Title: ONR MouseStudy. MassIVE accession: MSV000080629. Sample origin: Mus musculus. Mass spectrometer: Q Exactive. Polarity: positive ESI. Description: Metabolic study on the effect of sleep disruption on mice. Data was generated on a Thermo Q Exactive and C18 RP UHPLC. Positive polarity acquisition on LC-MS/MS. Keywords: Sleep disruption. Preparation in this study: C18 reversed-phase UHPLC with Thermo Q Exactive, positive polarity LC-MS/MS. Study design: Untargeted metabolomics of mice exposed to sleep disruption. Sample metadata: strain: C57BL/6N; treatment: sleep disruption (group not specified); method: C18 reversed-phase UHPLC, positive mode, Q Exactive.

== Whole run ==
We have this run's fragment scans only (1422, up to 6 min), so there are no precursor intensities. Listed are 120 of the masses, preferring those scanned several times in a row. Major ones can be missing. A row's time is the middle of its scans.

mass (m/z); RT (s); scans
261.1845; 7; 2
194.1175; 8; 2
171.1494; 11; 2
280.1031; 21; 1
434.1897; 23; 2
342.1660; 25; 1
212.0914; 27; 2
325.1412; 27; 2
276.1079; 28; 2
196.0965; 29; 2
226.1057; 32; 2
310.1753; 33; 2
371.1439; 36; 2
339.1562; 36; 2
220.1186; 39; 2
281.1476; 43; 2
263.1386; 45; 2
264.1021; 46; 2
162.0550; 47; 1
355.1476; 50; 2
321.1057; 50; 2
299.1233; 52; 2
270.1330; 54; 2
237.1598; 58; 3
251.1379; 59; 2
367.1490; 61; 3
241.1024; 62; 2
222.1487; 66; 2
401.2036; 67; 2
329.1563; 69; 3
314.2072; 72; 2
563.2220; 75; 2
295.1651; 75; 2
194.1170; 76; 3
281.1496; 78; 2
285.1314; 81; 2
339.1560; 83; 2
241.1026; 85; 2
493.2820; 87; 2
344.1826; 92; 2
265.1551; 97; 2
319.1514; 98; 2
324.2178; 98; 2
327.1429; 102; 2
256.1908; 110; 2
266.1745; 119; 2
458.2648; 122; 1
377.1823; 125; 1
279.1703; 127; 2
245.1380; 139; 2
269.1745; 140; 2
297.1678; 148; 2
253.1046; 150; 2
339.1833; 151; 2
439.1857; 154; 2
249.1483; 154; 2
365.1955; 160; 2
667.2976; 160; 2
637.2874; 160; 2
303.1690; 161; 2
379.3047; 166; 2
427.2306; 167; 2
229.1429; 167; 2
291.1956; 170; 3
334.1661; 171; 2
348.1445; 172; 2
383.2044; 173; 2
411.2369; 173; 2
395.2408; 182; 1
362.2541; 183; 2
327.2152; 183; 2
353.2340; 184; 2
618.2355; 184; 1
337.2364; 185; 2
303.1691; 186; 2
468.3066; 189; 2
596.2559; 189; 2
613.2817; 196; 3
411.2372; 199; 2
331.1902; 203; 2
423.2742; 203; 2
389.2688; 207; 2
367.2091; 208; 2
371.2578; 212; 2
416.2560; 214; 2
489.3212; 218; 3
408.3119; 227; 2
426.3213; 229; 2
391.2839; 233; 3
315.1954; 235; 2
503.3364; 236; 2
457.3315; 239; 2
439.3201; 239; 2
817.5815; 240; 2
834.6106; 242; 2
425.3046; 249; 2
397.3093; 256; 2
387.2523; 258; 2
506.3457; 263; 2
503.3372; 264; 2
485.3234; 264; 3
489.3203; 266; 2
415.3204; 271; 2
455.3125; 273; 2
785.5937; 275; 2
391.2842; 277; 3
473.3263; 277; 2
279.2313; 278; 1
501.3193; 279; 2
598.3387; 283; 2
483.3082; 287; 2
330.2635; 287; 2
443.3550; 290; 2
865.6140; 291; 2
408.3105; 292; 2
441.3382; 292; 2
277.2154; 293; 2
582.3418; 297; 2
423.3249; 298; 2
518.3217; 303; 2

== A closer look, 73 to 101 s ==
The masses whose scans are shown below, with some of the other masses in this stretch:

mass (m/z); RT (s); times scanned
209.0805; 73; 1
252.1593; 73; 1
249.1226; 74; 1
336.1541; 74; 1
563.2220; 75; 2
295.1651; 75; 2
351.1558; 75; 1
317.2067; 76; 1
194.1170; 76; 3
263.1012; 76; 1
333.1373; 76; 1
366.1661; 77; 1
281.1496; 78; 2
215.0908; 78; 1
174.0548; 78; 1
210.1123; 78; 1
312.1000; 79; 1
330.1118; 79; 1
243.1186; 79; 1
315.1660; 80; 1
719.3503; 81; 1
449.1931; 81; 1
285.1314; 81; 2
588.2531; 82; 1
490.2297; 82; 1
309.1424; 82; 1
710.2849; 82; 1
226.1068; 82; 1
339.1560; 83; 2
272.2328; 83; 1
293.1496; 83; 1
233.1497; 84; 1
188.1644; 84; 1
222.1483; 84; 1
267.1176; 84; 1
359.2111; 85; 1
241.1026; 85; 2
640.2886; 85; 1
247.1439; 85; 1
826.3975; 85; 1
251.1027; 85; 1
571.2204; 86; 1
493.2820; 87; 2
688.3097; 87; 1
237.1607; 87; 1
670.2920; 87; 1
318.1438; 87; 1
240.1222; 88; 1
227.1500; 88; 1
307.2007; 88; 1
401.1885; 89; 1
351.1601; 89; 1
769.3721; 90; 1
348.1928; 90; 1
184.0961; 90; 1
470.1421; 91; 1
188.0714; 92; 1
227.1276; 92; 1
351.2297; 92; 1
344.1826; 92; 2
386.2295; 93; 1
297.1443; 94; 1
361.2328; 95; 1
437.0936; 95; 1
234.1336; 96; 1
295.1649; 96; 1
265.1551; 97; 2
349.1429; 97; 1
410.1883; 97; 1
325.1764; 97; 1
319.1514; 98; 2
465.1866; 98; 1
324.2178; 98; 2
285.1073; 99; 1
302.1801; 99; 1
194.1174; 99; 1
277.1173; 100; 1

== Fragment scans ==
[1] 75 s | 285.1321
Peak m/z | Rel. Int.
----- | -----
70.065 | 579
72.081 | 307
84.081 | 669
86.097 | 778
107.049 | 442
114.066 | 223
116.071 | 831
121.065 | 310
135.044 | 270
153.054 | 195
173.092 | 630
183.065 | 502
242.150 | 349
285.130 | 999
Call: By mass alone: 121.065 C8H9O+, 116.071 C5H10NO2+, 86.097 C5H12N+, 84.081 C5H10N+, 72.081 C4H10N+, 70.065 C4H8N+. Often a marker: 86.097 (leucine or isoleucine immonium), 84.081 (lysine or pipecolate immonium), 70.065 (proline immonium); isomers are possible.

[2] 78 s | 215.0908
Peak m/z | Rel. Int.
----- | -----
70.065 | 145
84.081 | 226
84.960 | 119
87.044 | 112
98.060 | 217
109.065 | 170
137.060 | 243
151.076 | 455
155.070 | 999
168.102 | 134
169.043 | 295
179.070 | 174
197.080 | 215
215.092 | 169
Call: Precursor loses H2O to 197.080, 2 H2O to 179.070, C2H4O2 to 155.070, CH2O2 + H2O to 151.076. By mass alone: 87.044 C4H7O2+, 84.081 C5H10N+, 70.065 C4H8N+. Often a marker: 84.081 (lysine or pipecolate immonium); isomers are possible.

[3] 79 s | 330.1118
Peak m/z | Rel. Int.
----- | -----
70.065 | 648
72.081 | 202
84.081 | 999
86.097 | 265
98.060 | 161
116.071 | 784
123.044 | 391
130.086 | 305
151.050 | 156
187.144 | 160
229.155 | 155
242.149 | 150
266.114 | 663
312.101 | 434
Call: Ion C13H20N3O5S+, likely [M+H]+ of C13H19N3O5S; structure open. (p = 0.78).
Assigned peaks: 312.101 C13H18N3O4S+ (H2O lost); 266.114 C12H16N3O4+ (CH4OS lost); 242.149 C11H20N3O3+ (C2O2S lost); 151.050 C7H7N2O2+; 130.086 C6H12NO2+; 123.044 C7H7O2+; 116.071 C5H10NO2+; 98.060 C5H8NO+; 86.097 C5H12N+; 84.081 C5H10N+; 72.081 C4H10N+; 70.065 C4H8N+

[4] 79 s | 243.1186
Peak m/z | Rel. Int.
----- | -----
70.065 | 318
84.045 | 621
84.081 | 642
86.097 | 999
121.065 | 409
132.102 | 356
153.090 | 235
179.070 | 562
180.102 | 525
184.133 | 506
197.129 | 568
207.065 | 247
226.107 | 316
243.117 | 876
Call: Not annotated.

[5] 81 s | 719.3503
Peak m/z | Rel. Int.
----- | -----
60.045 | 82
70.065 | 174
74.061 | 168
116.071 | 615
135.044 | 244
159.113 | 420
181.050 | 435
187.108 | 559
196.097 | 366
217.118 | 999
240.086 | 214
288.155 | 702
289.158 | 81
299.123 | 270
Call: By mass alone: 116.071 C5H10NO2+, 74.061 C3H8NO+, 70.065 C4H8N+, 60.045 C2H6NO+. Often a marker: 70.065 (proline immonium); isomers are possible.

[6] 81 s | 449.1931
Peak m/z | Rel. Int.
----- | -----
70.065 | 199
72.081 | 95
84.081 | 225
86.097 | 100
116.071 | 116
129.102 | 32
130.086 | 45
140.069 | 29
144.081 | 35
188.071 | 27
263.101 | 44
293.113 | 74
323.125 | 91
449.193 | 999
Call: By mass alone: 144.081 C10H10N+, 116.071 C5H10NO2+, 86.097 C5H12N+, 84.081 C5H10N+, 72.081 C4H10N+, 70.065 C4H8N+. Often a marker: 86.097 (leucine or isoleucine immonium), 84.081 (lysine or pipecolate immonium), 70.065 (proline immonium); isomers are possible.

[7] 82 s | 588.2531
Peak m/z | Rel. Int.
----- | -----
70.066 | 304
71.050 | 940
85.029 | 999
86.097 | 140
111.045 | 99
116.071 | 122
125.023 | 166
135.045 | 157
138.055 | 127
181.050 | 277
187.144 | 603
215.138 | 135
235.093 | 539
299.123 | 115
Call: By mass alone: 138.055 C7H8NO2+, 125.023 C6H5O3+, 116.071 C5H10NO2+, 111.045 C6H7O2+, 86.097 C5H12N+, 85.029 C4H5O2+, 71.050 C4H7O+, 70.066 C4H8N+. Often a marker: 70.066 (proline immonium); isomers are possible.

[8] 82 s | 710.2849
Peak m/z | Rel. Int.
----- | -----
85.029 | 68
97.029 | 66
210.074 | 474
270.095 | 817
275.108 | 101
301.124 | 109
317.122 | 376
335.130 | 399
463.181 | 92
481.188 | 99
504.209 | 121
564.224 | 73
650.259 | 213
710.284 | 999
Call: Ion formula probably C30H48NO18+. Another ion of the same compound would help confirm this. (p = 0.67).
Assigned peaks: 710.284 C30H48NO18+ (precursor); 504.209 C22H34NO12+; 463.181 C20H31O12+; 335.130 C24H17NO+•; 317.122 C14H21O8+; 301.124 C21H17O2+; 275.108 C19H15O2+; 97.029 C5H5O2+; 85.029 C4H5O2+

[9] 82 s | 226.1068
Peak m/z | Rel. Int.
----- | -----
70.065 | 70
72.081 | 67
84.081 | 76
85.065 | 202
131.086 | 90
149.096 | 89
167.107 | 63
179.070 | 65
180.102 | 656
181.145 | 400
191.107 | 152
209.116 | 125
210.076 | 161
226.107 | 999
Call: Ion C11H16NO4+, likely [M+H]+ of C11H15NO4; structure open. (p = 0.95).
Assigned peaks: 226.107 C11H16NO4+ (precursor); 210.076 C10H12NO4+ (CH4 lost); 180.102 C10H14NO2+ (CH2O2 lost); 179.070 C10H11O3+ (CH5NO lost); 167.107 C10H15O2+ (CHNO2 lost); 149.096 C10H13O+ (CH3NO3 lost); 131.086 C10H11+ (CH5NO4 lost); 85.065 C5H9O+; 84.081 C5H10N+; 72.081 C4H10N+; 70.065 C4H8N+

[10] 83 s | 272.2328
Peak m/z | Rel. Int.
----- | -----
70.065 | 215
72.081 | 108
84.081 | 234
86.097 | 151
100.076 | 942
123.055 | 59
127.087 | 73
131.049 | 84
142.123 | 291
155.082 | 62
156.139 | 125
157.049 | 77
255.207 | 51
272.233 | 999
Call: Ion C14H30N3O2+, likely [M+H]+ of C14H29N3O2; structure open. (p = 0.87).
Assigned peaks: 272.233 C14H30N3O2+ (precursor); 255.207 C14H27N2O2+ (NH3 lost); 156.139 C9H18NO+; 142.123 C8H16NO+; 131.049 C9H7O+; 127.087 C6H11N2O+; 123.055 C6H7N2O+; 100.076 C5H10NO+; 86.097 C5H12N+; 84.081 C5H10N+; 72.081 C4H10N+; 70.065 C4H8N+

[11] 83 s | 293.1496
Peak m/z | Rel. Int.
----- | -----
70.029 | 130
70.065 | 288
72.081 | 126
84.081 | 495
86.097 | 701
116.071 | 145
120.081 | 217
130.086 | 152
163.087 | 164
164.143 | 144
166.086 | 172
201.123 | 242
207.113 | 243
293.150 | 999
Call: Ion formula probably C15H21N2O4+. (p = 0.54).
Assigned peaks: 293.150 C15H21N2O4+ (precursor); 207.113 C11H15N2O2+ (C4H6O2 lost); 201.123 C9H17N2O3+ (C6H4O lost); 166.086 C9H12NO2+; 164.143 C11H18N+; 163.087 C9H11N2O+; 130.086 C6H12NO2+; 120.081 C8H10N+; 116.071 C5H10NO2+; 86.097 C5H12N+; 84.081 C5H10N+; 72.081 C4H10N+; 70.065 C4H8N+; 70.029 C3H4NO+

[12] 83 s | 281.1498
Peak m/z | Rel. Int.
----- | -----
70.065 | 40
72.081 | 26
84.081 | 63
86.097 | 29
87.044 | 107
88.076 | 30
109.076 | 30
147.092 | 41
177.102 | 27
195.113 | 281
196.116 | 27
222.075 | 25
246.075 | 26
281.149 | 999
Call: Composition C14H21N2O4+; not identified further. This scan alone may not settle the call. (p = 0.95).
Assigned peaks: 281.149 C14H21N2O4+ (precursor); 222.075 C11H12NO4+ (C3H9N lost); 195.113 C10H15N2O2+ (C4H6O2 lost); 177.102 C10H13N2O+; 147.092 C9H11N2+; 109.076 C6H9N2+; 88.076 C4H10NO+; 87.044 C4H7O2+; 86.097 C5H12N+; 84.081 C5H10N+; 72.081 C4H10N+; 70.065 C4H8N+

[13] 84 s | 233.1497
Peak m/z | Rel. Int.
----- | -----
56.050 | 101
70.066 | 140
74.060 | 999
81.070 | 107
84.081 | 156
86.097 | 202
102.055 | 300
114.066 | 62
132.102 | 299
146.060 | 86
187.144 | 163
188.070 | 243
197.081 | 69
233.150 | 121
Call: Ion C10H21N2O4+, likely [M+H]+ of C10H20N2O4; structure open. (p = 0.97). Likely class: Carboxylic acids and derivatives.
Assigned peaks: 233.150 C10H21N2O4+ (precursor); 187.144 C9H19N2O2+ (CH2O2 lost); 132.102 C6H14NO2+; 102.055 C4H8NO2+; 86.097 C5H12N+; 84.081 C5H10N+; 81.070 C6H9+; 74.060 C3H8NO+; 70.066 C4H8N+; 56.050 C3H6N+

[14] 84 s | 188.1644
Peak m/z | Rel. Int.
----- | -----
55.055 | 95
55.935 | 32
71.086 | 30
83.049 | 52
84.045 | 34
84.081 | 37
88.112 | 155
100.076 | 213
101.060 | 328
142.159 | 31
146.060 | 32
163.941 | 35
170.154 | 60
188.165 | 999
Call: Ion C10H22NO2+, likely [M+H]+ of C10H21NO2; structure open. (p = 0.99).
Assigned peaks: 188.165 C10H22NO2+ (precursor); 170.154 C10H20NO+ (H2O lost); 142.159 C9H20N+ (CH2O2 lost); 101.060 C5H9O2+ (C5H13N lost); 100.076 C5H10NO+ (C5H12O lost); 88.112 C5H14N+; 84.081 C5H10N+; 84.045 C4H6NO+; 83.049 C5H7O+; 71.086 C5H11+; 55.055 C4H7+

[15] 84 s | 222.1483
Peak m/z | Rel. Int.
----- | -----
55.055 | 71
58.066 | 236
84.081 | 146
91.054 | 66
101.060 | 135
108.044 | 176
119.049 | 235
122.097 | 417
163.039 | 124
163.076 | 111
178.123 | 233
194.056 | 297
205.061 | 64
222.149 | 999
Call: Composition C13H20NO2+; not identified further. (p = 0.95).
Assigned peaks: 222.149 C13H20NO2+ (precursor); 178.123 C11H16NO+ (C2H4O lost); 163.076 C10H11O2+ (C3H9N lost); 122.097 C8H12N+; 119.049 C8H7O+; 108.044 C6H6NO+; 101.060 C5H9O2+; 91.054 C7H7+; 84.081 C5H10N+; 58.066 C3H8N+; 55.055 C4H7+

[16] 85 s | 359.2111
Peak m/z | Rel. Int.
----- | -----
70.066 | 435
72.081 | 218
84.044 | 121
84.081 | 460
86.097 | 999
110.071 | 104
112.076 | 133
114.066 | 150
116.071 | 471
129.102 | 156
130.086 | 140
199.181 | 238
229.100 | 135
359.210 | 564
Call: Ion formula probably C16H31N4O3S+. (p = 0.64).
Assigned peaks: 359.210 C16H31N4O3S+ (precursor); 229.100 C10H17N2O2S+; 199.181 C11H23N2O+; 130.086 C6H12NO2+; 129.102 C6H13N2O+; 116.071 C5H10NO2+; 114.066 C4H8N3O+; 112.076 C6H10NO+; 110.071 C5H8N3+; 86.097 C5H12N+; 84.081 C5H10N+; 84.044 C4H6NO+; 72.081 C4H10N+; 70.066 C4H8N+

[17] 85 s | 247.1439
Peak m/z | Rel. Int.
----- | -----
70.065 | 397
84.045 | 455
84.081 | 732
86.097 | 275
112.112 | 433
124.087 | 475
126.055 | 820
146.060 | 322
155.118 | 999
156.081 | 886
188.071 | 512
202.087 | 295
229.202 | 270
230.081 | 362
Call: Composition C14H19N2O2+; not identified further. This scan alone may not settle the call. (p = 0.94).
Assigned peaks: 202.087 C12H12NO2+ (C2H7N lost); 188.071 C11H10NO2+ (C3H9N lost); 156.081 C11H10N+ (C3H9NO2 lost); 155.118 C8H15N2O+ (C6H4O lost); 146.060 C9H8NO+; 126.055 C6H8NO2+; 112.112 C7H14N+; 86.097 C5H12N+; 84.081 C5H10N+; 84.045 C4H6NO+; 70.065 C4H8N+

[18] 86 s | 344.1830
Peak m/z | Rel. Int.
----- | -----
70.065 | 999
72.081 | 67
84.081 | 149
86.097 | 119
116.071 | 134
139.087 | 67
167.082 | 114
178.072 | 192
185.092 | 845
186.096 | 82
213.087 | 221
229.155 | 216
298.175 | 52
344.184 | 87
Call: [M+H]+ of C15H25N3O6; a weak lead is Asp-Pro-Ile, CCC(C)C(NC(=O)C1CCCN1C(=O)C(N)CC(=O)O)C(=O)O or something close to it. (p = 0.51).
Possible structures for C15H25N3O6 [M+H]+ (probability): Asp-Pro-Ile, CCC(C)C(NC(=O)C1CCCN1C(=O)C(N)CC(=O)O)C(=O)O (25%); Asp-Pro-Leu, CC(C)CC(NC(=O)C1CCCN1C(=O)C(N)CC(=O)O)C(=O)O (5%); Asp-Ile-Pro, CCC(C)C(NC(=O)C(N)CC(=O)O)C(=O)N1CCCC1C(=O)O (4%); Pro-Asp-Ile, CCC(C)C(NC(=O)C(CC(=O)O)NC(=O)C1CCCN1)C(=O)O (3%); other (63%)
Assigned peaks: 344.184 C15H26N3O6+ (precursor); 298.175 C14H24N3O4+ (CH2O2 lost); 229.155 C11H21N2O3+; 213.087 C9H13N2O4+; 185.092 C8H13N2O3+; 167.082 C8H11N2O2+; 139.087 C7H11N2O+; 116.071 C5H10NO2+; 86.097 C5H12N+; 84.081 C5H10N+; 72.081 C4H10N+; 70.065 C4H8N+

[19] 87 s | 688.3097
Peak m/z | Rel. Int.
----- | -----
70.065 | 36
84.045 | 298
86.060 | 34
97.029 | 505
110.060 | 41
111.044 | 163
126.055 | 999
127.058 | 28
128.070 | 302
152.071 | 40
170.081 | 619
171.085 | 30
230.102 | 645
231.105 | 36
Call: Tentative formulas, best first: C39H46NO10+, score 0.18. By mass alone: 84.045 C4H6NO+. Often a marker: 84.045 (glutamate or glutamine fragment); isomers are possible.

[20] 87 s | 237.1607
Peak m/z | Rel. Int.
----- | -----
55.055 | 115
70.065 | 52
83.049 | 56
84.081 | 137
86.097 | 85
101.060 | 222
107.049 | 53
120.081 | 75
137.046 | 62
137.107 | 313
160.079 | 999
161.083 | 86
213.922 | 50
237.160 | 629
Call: Ion formula probably C13H21N2O2+.

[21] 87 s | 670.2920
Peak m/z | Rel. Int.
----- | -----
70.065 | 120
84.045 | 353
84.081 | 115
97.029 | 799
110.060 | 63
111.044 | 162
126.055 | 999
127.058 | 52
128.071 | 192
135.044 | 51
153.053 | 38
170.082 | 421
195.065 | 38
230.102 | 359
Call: Tentative formulas, best first: C28H48NO17+, score 0.73. Under C28H48NO17+: assigned ions: 230.102 C10H16NO5+, 170.082 C8H12NO3+, 135.044 C8H7O2+, 111.044 C6H7O2+, 97.029 C5H5O2+.

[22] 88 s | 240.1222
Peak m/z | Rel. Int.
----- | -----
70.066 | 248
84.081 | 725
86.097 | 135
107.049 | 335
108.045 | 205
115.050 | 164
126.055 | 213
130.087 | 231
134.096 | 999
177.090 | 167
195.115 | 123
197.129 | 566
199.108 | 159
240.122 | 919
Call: Composition C12H18NO4+; not identified further. This scan alone may not settle the call. (p = 0.92).
Possible structures for C12H17NO4 [M+H]+ (probability): CCc1c(O)c(=O)ccn1CCCCC(=O)O (in silico) (14%); other (86%)
Assigned peaks: 240.122 C12H18NO4+ (precursor); 177.090 C11H13O2+ (CH5NO2 lost); 134.096 C9H12N+; 130.087 C6H12NO2+; 126.055 C6H8NO2+; 108.045 C6H6NO+; 107.049 C7H7O+; 86.097 C5H12N+; 84.081 C5H10N+; 70.066 C4H8N+

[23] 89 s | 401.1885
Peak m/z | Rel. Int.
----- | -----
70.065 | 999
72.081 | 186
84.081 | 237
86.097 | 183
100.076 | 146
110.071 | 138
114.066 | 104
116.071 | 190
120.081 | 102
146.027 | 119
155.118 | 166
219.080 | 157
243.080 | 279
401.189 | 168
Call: By mass alone: 120.081 C8H10N+, 116.071 C5H10NO2+, 114.066 C4H8N3O+, 86.097 C5H12N+, 84.081 C5H10N+, 72.081 C4H10N+, 70.065 C4H8N+. Often a marker: 86.097 (leucine or isoleucine immonium), 84.081 (lysine or pipecolate immonium), 70.065 (proline immonium); isomers are possible.

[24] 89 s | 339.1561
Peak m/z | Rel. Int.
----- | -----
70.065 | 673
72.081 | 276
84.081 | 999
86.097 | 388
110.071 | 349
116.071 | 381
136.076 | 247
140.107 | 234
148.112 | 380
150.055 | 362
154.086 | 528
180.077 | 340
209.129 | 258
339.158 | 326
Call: Ion formula probably C16H23N2O6+. This scan alone may not settle the call. (p = 0.61).
Assigned peaks: 339.158 C16H23N2O6+ (precursor); 209.129 C11H17N2O2+; 180.077 C10H12O3+•; 154.086 C8H12NO2+; 150.055 C8H8NO2+; 148.112 C10H14N+; 140.107 C8H14NO+; 136.076 C8H10NO+; 116.071 C5H10NO2+; 86.097 C5H12N+; 84.081 C5H10N+; 72.081 C4H10N+; 70.065 C4H8N+

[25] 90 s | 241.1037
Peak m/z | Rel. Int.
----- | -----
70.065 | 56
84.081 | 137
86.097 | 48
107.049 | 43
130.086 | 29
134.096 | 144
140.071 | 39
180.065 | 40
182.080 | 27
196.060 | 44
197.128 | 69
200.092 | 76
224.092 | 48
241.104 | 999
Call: Unassigned.

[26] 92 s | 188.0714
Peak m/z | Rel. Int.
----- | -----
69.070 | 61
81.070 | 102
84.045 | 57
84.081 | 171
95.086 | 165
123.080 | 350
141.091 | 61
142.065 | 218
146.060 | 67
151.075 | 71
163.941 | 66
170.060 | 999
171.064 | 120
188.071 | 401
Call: Composition C11H10NO2+; not identified further. May be an in-source fragment. (p = 1.00).
Assigned peaks: 188.071 C11H10NO2+ (precursor); 170.060 C11H8NO+ (H2O lost); 146.060 C9H8NO+ (C2H2O lost); 142.065 C10H8N+ (CH2O2 lost); 84.045 C4H6NO+

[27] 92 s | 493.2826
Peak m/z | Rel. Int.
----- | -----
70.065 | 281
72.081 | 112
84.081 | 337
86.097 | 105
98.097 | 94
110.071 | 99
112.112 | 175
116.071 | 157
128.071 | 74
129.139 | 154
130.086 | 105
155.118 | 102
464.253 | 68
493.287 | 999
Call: By mass alone: 129.139 C7H17N2+, 116.071 C5H10NO2+, 112.112 C7H14N+, 98.097 C6H12N+, 86.097 C5H12N+, 84.081 C5H10N+, 72.081 C4H10N+, 70.065 C4H8N+. Often a marker: 86.097 (leucine or isoleucine immonium), 84.081 (lysine or pipecolate immonium), 70.065 (proline immonium); isomers are possible.

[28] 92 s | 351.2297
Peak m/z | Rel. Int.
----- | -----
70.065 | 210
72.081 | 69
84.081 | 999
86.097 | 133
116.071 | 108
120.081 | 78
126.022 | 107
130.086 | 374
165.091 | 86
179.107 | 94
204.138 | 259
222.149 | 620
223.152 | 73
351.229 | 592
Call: Ion formula probably C19H31N2O4+. This scan alone may not settle the call. (p = 0.58).
Assigned peaks: 351.229 C19H31N2O4+ (precursor); 222.149 C13H20NO2+; 204.138 C13H18NO+; 179.107 C11H15O2+; 165.091 C10H13O2+; 130.086 C6H12NO2+; 120.081 C8H10N+; 116.071 C5H10NO2+; 86.097 C5H12N+; 84.081 C5H10N+; 72.081 C4H10N+; 70.065 C4H8N+

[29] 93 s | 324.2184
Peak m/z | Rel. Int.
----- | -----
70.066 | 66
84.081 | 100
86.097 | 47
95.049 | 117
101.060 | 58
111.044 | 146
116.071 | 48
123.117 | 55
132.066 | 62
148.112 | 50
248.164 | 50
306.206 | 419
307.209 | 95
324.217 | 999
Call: Ion C18H30NO4+, likely [M+H]+ of C18H29NO4; structure open. (p = 0.73).
Assigned peaks: 324.217 C18H30NO4+ (precursor); 306.206 C18H28NO3+ (H2O lost); 248.164 C15H22NO2+ (C3H8O2 lost); 148.112 C10H14N+; 132.066 C5H10NO3+; 123.117 C9H15+; 116.071 C5H10NO2+; 111.044 C6H7O2+; 101.060 C5H9O2+; 95.049 C6H7O+; 86.097 C5H12N+; 84.081 C5H10N+; 70.066 C4H8N+

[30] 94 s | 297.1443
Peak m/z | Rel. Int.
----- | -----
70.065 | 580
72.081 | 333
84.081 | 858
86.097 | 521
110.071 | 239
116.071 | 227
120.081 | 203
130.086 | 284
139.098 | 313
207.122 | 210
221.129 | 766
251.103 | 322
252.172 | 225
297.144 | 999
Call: Ion C14H21N2O5+, likely [M+H]+ of C14H20N2O5; structure open. (p = 0.78).
Assigned peaks: 297.144 C14H21N2O5+ (precursor); 251.103 C12H15N2O4+ (C2H6O lost); 221.129 C12H17N2O2+ (C2H4O3 lost); 130.086 C6H12NO2+; 120.081 C8H10N+; 116.071 C5H10NO2+; 86.097 C5H12N+; 84.081 C5H10N+; 72.081 C4H10N+; 70.065 C4H8N+

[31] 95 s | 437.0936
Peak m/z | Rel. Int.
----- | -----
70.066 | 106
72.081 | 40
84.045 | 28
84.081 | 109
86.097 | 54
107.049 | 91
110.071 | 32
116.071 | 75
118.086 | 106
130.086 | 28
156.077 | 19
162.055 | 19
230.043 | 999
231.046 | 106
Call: Tentative formulas, best first: C17H17N4O10+, score 0.35; C18H21N4O5S2+, score 0.09. By mass alone: 118.086 C5H12NO2+, 116.071 C5H10NO2+, 86.097 C5H12N+, 84.081 C5H10N+, 70.066 C4H8N+.

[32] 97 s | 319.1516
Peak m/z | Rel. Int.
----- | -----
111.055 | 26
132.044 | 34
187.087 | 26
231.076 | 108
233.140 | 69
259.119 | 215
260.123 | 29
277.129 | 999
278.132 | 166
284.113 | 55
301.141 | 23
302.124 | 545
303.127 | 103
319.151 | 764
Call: Ion formula probably C14H19N6O3+. (p = 0.77).
Assigned peaks: 319.151 C14H19N6O3+ (precursor); 302.124 C14H16N5O3+ (NH3 lost); 284.113 C14H14N5O2+ (H2O + NH3 lost); 277.129 C13H17N4O3+ (CH2N2 lost); 259.119 C13H15N4O2+ (CH4N2O lost); 233.140 C12H17N4O+ (C2H2N2O2 lost); 231.076 C12H11N2O3+ (C2H8N4 lost)

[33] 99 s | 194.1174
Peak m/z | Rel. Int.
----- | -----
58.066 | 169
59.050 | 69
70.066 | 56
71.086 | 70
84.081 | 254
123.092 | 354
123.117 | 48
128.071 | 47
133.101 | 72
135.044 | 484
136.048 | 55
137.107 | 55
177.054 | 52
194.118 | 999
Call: Ion C11H16NO2+, likely [M+H]+ of C11H15NO2; structure open. (p = 0.87).
Possible structures for C11H15NO2 [M+H]+ (probability): CNC(C)Cc1cccc(C(=O)O)c1 (in silico) (6%); 3,4-Methylenedioxy-N-methylamphetamine (MDMA), CNC(C)Cc1ccc2c(c1)OCO2 (4%); 2-[1-(methylamino)ethyl]-2,3-dihydro-1-benzofuran-4-ol, CNC(C)C1Cc2c(O)cccc2O1 (4%); other (86%)
Assigned peaks: 194.118 C11H16NO2+ (precursor); 135.044 C8H7O2+ (C3H9N lost); 128.071 C6H10NO2+ (C5H6 lost); 123.117 C9H15+ (C2HNO2 lost); 84.081 C5H10N+; 71.086 C5H11+; 70.066 C4H8N+; 59.050 C3H7O+; 58.066 C3H8N+

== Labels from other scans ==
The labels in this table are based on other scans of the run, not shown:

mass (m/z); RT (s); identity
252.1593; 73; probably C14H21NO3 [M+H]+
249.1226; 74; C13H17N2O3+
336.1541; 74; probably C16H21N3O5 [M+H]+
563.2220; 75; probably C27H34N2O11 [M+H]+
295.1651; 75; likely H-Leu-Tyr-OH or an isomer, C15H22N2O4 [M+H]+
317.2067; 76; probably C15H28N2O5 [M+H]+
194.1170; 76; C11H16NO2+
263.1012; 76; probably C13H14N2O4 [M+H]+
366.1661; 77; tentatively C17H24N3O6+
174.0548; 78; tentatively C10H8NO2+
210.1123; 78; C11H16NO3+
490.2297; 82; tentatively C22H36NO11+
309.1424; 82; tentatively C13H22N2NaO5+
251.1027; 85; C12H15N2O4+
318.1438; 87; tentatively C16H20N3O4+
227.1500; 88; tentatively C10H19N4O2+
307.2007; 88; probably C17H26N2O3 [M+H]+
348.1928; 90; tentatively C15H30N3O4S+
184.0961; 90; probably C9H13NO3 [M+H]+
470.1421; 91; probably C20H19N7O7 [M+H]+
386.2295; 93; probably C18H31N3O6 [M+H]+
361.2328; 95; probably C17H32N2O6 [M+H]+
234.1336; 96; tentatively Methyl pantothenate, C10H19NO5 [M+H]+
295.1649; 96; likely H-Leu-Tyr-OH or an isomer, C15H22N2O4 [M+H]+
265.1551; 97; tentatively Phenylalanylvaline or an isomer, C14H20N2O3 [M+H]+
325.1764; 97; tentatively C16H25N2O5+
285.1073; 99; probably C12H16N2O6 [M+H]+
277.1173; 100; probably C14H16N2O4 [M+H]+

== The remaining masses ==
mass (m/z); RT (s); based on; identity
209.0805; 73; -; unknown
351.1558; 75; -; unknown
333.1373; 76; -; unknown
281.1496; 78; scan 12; probably C14H21N2O4+
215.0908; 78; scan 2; unknown
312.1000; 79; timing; probably [M+H-H2O]+ of the molecule that gives 330.1118 (C13H19N3O5S)
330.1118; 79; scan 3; probably C13H19N3O5S [M+H]+
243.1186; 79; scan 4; unknown
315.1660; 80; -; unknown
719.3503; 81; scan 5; unknown
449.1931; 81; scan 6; unknown
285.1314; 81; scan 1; unknown
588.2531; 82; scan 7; unknown
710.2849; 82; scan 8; tentatively C30H48NO18+
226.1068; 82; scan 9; probably C11H15NO4 [M+H]+
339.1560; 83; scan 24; tentatively C16H23N2O6+
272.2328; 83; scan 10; probably C14H29N3O2 [M+H]+
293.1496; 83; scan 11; tentatively C15H21N2O4+
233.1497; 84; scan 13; probably C10H20N2O4 [M+H]+
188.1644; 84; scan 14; probably C10H21NO2 [M+H]+
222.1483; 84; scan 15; C13H20NO2+
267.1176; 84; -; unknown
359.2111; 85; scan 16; tentatively C16H31N4O3S+
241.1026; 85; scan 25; unknown
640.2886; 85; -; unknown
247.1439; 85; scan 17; probably C14H19N2O2+
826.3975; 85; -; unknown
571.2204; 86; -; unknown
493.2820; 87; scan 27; unknown
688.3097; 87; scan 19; unknown
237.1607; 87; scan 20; tentatively C13H21N2O2+
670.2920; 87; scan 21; unknown
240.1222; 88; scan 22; probably C12H18NO4+
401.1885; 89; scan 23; unknown
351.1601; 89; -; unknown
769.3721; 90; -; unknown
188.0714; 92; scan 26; C11H10NO2+
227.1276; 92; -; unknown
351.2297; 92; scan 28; tentatively C19H31N2O4+
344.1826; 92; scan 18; tentatively Asp-Pro-Ile or an isomer, C15H25N3O6 [M+H]+
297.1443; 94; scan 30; probably C14H20N2O5 [M+H]+
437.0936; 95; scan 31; unknown
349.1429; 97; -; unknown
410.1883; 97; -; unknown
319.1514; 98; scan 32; tentatively C14H19N6O3+
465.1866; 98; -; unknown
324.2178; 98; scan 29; probably C18H29NO4 [M+H]+
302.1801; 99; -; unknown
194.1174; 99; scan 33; probably C11H15NO2 [M+H]+

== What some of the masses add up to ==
- At 79 s, 2 masses probably come from one molecule, C13H19N3O5S: 330.1118 [M+H]+ and 312.1000 [M+H-H2O]+.